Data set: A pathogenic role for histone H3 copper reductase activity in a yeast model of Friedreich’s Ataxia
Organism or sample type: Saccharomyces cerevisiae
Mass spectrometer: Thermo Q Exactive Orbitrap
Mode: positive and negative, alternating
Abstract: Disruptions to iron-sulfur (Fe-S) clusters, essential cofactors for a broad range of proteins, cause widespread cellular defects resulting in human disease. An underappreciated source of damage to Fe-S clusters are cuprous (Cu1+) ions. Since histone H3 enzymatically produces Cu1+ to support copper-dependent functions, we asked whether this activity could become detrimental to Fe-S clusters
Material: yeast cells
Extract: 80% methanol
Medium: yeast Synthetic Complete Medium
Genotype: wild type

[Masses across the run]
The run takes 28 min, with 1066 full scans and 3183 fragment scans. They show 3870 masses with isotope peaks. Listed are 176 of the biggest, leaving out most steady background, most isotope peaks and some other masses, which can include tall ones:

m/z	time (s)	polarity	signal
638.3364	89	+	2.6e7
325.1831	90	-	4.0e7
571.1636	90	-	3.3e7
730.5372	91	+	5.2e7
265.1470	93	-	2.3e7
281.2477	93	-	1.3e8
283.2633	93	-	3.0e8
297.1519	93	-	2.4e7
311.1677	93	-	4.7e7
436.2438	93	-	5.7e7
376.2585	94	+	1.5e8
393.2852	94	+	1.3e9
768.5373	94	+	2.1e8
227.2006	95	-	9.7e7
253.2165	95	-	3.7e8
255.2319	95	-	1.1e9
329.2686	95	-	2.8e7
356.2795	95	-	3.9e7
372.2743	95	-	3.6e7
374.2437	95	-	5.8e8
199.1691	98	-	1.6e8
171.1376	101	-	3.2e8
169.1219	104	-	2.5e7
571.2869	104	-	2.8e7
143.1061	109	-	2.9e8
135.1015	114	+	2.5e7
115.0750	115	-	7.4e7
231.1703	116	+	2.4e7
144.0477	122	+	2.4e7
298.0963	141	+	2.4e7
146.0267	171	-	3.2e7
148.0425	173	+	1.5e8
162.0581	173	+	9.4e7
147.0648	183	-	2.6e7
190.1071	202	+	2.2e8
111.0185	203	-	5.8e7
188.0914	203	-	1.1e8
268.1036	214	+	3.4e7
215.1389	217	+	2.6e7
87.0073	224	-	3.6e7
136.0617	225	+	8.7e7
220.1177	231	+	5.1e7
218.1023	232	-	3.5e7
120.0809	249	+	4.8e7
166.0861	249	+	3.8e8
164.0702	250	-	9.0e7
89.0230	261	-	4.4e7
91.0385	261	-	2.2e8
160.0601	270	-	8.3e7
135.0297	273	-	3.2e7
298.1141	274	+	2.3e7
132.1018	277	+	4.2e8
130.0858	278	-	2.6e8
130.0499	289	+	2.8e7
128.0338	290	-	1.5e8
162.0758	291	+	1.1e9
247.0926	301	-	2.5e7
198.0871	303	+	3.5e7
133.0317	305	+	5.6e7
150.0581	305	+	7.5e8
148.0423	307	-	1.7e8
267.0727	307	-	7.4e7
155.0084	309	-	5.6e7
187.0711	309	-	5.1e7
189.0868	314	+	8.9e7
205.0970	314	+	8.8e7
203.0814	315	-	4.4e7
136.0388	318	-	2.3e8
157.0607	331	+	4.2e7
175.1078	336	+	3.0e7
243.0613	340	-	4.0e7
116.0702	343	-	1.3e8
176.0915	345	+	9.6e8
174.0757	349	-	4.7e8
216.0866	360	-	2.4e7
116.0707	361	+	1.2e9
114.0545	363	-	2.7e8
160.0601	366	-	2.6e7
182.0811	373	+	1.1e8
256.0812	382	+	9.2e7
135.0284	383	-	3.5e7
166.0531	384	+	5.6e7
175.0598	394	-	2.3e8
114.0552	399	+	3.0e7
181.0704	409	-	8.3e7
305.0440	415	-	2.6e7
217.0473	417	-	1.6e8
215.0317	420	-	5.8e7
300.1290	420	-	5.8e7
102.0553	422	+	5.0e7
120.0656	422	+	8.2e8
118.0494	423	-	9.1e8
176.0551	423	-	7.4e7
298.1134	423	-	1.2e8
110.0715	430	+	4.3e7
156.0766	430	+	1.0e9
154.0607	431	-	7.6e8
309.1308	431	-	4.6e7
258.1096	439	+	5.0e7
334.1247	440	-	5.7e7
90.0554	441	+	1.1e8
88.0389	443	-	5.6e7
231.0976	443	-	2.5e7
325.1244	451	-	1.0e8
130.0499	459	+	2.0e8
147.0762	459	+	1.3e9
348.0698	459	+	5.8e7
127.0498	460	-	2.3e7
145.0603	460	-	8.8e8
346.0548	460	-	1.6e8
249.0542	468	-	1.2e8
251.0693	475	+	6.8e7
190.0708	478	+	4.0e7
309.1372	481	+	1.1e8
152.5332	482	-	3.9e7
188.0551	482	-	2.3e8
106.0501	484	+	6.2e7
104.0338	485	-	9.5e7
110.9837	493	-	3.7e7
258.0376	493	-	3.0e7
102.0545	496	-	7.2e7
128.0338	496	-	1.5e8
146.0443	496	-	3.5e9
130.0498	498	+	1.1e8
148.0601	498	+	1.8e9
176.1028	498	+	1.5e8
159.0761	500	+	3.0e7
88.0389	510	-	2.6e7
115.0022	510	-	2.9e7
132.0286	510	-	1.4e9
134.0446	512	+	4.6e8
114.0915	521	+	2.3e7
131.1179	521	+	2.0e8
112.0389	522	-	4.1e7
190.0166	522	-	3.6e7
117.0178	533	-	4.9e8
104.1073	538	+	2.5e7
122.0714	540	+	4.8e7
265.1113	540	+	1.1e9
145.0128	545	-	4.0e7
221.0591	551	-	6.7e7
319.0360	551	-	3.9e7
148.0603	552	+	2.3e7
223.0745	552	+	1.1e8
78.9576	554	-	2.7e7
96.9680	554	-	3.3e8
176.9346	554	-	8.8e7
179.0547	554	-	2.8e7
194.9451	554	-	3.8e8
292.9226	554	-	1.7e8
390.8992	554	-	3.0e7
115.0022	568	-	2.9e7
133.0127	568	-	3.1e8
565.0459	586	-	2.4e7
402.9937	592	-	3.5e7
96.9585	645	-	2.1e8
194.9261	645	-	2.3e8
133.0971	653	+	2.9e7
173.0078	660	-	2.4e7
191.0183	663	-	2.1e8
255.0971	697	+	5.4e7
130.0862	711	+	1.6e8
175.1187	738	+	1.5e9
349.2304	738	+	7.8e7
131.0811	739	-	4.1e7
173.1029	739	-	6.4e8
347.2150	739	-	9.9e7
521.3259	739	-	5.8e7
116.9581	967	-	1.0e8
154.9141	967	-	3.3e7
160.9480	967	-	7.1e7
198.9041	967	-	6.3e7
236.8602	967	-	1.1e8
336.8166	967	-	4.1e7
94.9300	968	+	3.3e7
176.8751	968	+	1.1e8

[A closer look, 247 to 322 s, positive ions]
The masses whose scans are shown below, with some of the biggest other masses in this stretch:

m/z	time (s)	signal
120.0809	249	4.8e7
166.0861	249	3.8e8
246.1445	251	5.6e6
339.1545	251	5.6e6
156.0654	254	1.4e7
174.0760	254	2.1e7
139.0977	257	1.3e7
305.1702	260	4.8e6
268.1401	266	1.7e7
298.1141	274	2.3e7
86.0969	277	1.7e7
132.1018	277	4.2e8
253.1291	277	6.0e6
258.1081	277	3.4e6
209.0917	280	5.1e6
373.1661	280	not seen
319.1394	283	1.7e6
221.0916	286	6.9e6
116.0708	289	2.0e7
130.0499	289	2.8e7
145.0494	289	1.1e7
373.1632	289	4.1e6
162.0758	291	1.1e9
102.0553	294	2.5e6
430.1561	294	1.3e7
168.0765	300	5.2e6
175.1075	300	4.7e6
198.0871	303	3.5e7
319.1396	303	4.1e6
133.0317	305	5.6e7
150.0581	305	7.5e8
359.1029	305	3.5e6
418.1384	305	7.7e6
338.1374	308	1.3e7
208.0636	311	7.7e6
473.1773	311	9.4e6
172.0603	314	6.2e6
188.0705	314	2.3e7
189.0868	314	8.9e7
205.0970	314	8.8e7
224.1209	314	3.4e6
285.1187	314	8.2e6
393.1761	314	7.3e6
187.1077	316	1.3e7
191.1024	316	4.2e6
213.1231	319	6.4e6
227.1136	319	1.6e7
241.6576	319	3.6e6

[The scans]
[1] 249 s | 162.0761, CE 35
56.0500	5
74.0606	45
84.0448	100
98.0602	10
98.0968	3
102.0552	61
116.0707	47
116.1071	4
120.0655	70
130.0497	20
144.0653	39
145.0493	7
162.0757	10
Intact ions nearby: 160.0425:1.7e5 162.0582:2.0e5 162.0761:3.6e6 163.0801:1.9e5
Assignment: Assigned product ions: 144.0653 C6H10NO3+, 120.0655 C4H10NO3+, 116.0707 C5H10NO2+, 102.0552 C4H8NO2+, 84.0448 C4H6NO+, 74.0606 C3H8NO+. Ion C6H12NO4+, likely [M+H]+ of C6H11NO4; structure open.
Chance of each structure for C6H11NO4 [M+H]+:
- N-acetyl-threonine, CC(=O)NC(C(=O)O)C(C)O (0.34)
- not listed (0.66)

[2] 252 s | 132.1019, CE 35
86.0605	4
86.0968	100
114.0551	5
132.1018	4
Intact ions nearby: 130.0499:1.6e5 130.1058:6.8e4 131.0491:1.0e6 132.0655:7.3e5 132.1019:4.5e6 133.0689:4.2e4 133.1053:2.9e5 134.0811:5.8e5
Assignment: Ion C6H14NO2+, likely [M+H]+ of C6H13NO2; structure open.
Chance of each structure for C6H13NO2 [M+H]+:
- Leucine, CC(C)CC(N)C(=O)O (0.12)
- Isoleucine, CCC(C)C(N)C(=O)O (0.04)
- not listed (0.84)

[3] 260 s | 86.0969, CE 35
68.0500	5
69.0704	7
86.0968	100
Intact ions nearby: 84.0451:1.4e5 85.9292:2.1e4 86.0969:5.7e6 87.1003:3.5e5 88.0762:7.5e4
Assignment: Comes out with scan 2, whose fragments include this mass, so it may be a piece formed before the scan. Going by this scan only: Ion formula C5H12N+; adduct and structure open.

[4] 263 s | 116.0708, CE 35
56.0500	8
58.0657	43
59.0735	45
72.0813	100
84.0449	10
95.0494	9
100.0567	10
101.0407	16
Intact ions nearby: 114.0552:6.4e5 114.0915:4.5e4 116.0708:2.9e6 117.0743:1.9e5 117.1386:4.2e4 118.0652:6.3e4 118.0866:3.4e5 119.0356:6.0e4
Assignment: This mass peaks at the same time as that of scan 1, which has this ion among its fragments, so it may be a piece formed before the scan. Going by this scan only: Peaks explained: 84.0449 C4H6NO+, 72.0813 C4H10N+, 58.0657 C3H8N+, 56.0500 C3H6N+. Ion formula C5H10NO2+; adduct and structure open.
Chance of each structure for C5H10NO2 [M]+:
- C[N+](C)(C)C(=O)C=O (in silico) (0.09)
- C[N+](C)(C)C1OC1=O (in silico) (0.03)
- not listed (0.88)

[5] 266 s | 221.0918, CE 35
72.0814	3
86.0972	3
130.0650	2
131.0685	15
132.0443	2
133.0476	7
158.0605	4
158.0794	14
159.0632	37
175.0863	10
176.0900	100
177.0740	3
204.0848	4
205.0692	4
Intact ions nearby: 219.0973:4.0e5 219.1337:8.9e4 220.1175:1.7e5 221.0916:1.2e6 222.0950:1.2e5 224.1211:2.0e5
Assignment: Best ion formula, uncertain: C11H13N2O3+. Some main peaks are unassigned, so the spectrum may be mixed.

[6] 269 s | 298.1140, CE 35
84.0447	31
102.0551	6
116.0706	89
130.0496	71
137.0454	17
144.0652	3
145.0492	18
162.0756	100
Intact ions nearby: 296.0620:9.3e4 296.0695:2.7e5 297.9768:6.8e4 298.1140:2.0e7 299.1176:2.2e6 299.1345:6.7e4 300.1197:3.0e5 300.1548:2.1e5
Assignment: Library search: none. No confident formula. By mass alone: 130.0496 C5H8NO3+, 116.0706 C5H10NO2+, 102.0551 C4H8NO2+, 84.0447 C4H6NO+.

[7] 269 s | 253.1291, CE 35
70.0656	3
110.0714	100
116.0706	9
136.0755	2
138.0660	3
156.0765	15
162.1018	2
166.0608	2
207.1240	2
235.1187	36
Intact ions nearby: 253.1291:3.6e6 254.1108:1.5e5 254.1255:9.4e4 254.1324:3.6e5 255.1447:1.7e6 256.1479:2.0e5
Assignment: [M+H]+ of C11H16N4O3; a weak lead is Histidylproline, NC(Cc1c[nH]cn1)C(=O)N1CCCC1C(=O)O or something close to it.
Chance of each structure for C11H16N4O3 [M+H]+:
- Histidylproline, NC(Cc1c[nH]cn1)C(=O)N1CCCC1C(=O)O (0.27)
- Pro-His, O=C(O)C(Cc1cnc[nH]1)NC(=O)C1CCCN1 (0.03)
- not listed (0.70)

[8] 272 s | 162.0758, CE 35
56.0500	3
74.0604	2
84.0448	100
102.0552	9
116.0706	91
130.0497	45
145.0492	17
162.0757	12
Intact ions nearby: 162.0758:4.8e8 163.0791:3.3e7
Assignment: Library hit: Glutamic acid gamma methyl ester; C6H11NO4; [M+H]+; COC(=O)CCC(N)C(=O)O.

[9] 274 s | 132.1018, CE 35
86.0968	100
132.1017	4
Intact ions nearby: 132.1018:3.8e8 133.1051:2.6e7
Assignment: Ion formula C6H14NO2+; adduct and structure open. Likely class: Carboxylic acids and derivatives. A better scan would help confirm this.
Chance of each structure for C6H13NO2 [M+H]+:
- Isoleucine, CCC(C)C(N)C(=O)O (0.25)
- Leucine, CC(C)CC(N)C(=O)O (0.05)
- not listed (0.70)

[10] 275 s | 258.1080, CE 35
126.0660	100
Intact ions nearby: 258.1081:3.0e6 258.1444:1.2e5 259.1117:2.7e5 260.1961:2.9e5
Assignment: Ion formula C10H16N3O5+; adduct and structure open. A better scan would help confirm this.
Chance of each structure for C10H15N3O5 [M+H]+:
- 5-Methylcytidine, Cc1cn(C2OC(CO)C(O)C2O)c(=O)nc1N (0.27)
- not listed (0.73)

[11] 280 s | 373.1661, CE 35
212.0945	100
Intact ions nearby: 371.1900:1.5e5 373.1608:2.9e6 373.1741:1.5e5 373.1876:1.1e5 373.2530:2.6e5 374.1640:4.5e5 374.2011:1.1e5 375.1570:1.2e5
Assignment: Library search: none. Candidate ion formulas, none certain: C22H21N4O2+, score 0.10.

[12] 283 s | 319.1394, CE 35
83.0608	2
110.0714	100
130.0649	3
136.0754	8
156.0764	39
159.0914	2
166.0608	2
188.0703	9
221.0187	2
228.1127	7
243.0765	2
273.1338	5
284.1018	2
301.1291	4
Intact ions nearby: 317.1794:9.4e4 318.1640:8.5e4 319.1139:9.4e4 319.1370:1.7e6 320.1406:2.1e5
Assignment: Peaks explained: 188.0703 C11H10NO2+, 156.0764 C6H10N3O2+, 110.0714 C5H8N3+. Likely YH dipeptide, NC(Cc1ccc(O)cc1)C(=O)NC(Cc1cnc[nH]1)C(=O)O or a close isomer (C15H18N4O4, [M+H]+).

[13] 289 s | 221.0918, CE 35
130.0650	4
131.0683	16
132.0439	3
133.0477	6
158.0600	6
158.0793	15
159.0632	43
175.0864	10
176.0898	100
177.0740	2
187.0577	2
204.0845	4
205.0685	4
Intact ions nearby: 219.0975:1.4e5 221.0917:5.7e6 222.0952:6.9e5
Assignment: Best ion formula, uncertain: C11H13N2O3+. Some main peaks are unassigned, so the spectrum may be mixed.

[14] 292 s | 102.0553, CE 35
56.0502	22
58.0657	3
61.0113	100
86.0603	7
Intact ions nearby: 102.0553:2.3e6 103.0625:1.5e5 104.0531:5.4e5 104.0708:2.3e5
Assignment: This mass peaks at the same time as that of scan 1, which has this ion among its fragments, so it may be a piece broken off in the ion source. Going by this scan only: Ion formula C4H8NO2+; adduct and structure open. Possibly formed in the source. Some main peaks are unassigned, so the spectrum may be mixed.

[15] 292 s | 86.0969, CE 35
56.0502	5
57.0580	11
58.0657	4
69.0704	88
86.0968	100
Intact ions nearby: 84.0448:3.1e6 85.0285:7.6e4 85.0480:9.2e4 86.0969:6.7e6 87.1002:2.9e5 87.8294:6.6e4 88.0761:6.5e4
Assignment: This mass peaks at the same time as that of scan 2, which has this ion among its fragments, so it may be a piece formed before the scan. From this scan alone: Assigned product ions: 69.0704 C5H9+, 58.0657 C3H8N+, 56.0502 C3H6N+. Ion C5H12N+, likely [M+H]+ of C5H11N; structure open.

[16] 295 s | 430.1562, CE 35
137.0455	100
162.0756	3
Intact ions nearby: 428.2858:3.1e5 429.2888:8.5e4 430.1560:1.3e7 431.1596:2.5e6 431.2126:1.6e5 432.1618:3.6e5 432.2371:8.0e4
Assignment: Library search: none. No confident formula.

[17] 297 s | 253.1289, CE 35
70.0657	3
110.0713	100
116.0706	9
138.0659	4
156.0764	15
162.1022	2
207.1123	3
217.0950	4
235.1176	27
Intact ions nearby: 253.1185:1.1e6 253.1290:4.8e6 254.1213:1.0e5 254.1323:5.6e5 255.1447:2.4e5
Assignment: [M+H]+ of C11H16N4O3; a weak lead is Histidylproline, NC(Cc1c[nH]cn1)C(=O)N1CCCC1C(=O)O or something close to it.
Chance of each structure for C11H16N4O3 [M+H]+:
- Histidylproline, NC(Cc1c[nH]cn1)C(=O)N1CCCC1C(=O)O (0.27)
- Pro-His, O=C(O)C(Cc1cnc[nH]1)NC(=O)C1CCCN1 (0.03)
- not listed (0.70)

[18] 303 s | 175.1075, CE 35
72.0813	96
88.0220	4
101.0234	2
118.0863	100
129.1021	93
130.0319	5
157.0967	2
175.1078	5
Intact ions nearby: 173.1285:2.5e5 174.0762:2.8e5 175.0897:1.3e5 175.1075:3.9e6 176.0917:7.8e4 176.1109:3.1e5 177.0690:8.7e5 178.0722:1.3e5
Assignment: Fragment formulas: 129.1021 C6H13N2O+, 118.0863 C5H12NO2+, 72.0813 C4H10N+. Likely Gly-Val, CC(C)C(NC(=O)CN)C(=O)O or a close isomer (C7H14N2O3, [M+H]+).

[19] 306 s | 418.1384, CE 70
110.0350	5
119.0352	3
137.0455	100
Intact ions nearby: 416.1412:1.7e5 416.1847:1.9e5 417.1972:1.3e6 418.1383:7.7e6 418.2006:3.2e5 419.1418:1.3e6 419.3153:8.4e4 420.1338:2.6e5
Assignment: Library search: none. Candidate ion formulas, none certain: C23H20N3O5+, score 0.33.

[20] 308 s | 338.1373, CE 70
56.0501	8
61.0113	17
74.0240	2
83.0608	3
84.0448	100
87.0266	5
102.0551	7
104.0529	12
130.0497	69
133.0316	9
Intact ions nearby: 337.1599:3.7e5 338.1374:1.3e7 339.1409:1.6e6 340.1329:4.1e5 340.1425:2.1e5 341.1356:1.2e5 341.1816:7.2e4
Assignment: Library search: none. Candidate ion formulas, none certain: C12H24N3O6S+, score 0.45. By mass alone: 130.0497 C5H8NO3+, 102.0551 C4H8NO2+, 84.0448 C4H6NO+, 56.0501 C3H6N+.

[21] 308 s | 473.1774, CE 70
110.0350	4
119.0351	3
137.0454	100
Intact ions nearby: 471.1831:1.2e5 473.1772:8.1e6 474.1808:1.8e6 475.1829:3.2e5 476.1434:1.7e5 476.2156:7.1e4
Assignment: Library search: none. No confident formula.

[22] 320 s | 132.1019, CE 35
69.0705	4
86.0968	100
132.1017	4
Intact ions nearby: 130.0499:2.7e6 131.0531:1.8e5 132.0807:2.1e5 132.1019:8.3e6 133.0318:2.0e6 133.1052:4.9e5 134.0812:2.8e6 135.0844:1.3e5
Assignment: Ion C6H14NO2+, likely [M+H]+ of C6H13NO2; structure open. Likely class: Carboxylic acids and derivatives.
Chance of each structure for C6H13NO2 [M+H]+:
- Leucine, CC(C)CC(N)C(=O)O (0.32)
- Isoleucine, CCC(C)C(N)C(=O)O (0.08)
- not listed (0.60)

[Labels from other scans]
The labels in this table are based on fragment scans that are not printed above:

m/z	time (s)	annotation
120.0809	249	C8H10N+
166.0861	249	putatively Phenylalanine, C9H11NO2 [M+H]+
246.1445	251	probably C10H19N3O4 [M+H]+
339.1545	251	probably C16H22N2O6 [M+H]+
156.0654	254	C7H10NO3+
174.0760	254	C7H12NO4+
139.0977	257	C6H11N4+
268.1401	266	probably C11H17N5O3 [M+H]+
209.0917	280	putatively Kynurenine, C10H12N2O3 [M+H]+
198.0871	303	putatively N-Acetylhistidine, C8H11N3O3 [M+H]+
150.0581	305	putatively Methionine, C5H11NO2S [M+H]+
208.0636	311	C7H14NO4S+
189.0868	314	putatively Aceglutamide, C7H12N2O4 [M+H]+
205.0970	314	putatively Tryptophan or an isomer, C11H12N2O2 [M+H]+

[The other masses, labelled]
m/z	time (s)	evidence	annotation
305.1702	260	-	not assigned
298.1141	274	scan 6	not assigned
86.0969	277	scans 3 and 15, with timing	C5H12N+, probably an in-source fragment of the molecule that gives 132.1018 (C6H13NO2)
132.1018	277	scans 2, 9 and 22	probably C6H13NO2 [M+H]+
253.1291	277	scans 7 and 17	tentatively Histidylproline or an isomer, C11H16N4O3 [M+H]+
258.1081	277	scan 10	probably C10H16N3O5+
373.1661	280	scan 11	not assigned
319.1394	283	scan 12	likely YH dipeptide or an isomer, C15H18N4O4 [M+H]+
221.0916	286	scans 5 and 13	tentatively C11H13N2O3+ (the spectrum may be mixed)
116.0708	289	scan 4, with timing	C5H10NO2+, probably an in-source fragment of the molecule that gives 162.0758 (putatively Glutamic acid gamma methyl ester)
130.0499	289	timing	probably an in-source fragment of the molecule that gives 162.0758 (putatively Glutamic acid gamma methyl ester)
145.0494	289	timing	probably [M+H-NH3]+ of the molecule that gives 162.0758 (putatively Glutamic acid gamma methyl ester)
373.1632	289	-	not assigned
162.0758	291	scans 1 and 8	putatively Glutamic acid gamma methyl ester, C6H11NO4 [M+H]+
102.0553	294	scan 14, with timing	C4H8NO2+, probably an in-source fragment of the molecule that gives 162.0758 (putatively Glutamic acid gamma methyl ester)
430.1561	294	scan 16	not assigned
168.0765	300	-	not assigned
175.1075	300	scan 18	likely Gly-Val or an isomer, C7H14N2O3 [M+H]+
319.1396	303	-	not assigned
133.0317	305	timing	probably [M+H-NH3]+ of the molecule that gives 150.0581 (putatively Methionine)
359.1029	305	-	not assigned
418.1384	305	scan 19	not assigned
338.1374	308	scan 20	not assigned
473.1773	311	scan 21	not assigned
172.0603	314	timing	probably [M+H-NH3]+ of the molecule that gives 189.0868 (putatively Aceglutamide)
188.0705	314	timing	probably [M+H-NH3]+ of the molecule that gives 205.0970 (putatively Tryptophan or an isomer)
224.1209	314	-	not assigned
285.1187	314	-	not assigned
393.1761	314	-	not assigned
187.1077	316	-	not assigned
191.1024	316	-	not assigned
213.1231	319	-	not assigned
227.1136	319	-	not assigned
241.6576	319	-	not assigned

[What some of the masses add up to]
- At 277 s, 2 masses probably come from one molecule, C6H13NO2: 132.1018 [M+H]+ and 86.0969 fragment.
- At 291 s, 5 masses probably come from one molecule, putatively Glutamic acid gamma methyl ester (C6H11NO4): 162.0758 [M+H]+, 145.0494 [M+H-NH3]+, 102.0553 fragment, 116.0708 fragment and 130.0499 fragment.
- At 305 s, 2 masses probably come from one molecule, putatively Methionine (C5H11NO2S): 150.0581 [M+H]+ and 133.0317 [M+H-NH3]+.
- At 314 s, 2 masses probably come from one molecule, putatively Aceglutamide (C7H12N2O4): 189.0868 [M+H]+ and 172.0603 [M+H-NH3]+.
- At 314 s, 2 masses probably come from one molecule, putatively Tryptophan or an isomer (C11H12N2O2): 205.0970 [M+H]+ and 188.0705 [M+H-NH3]+.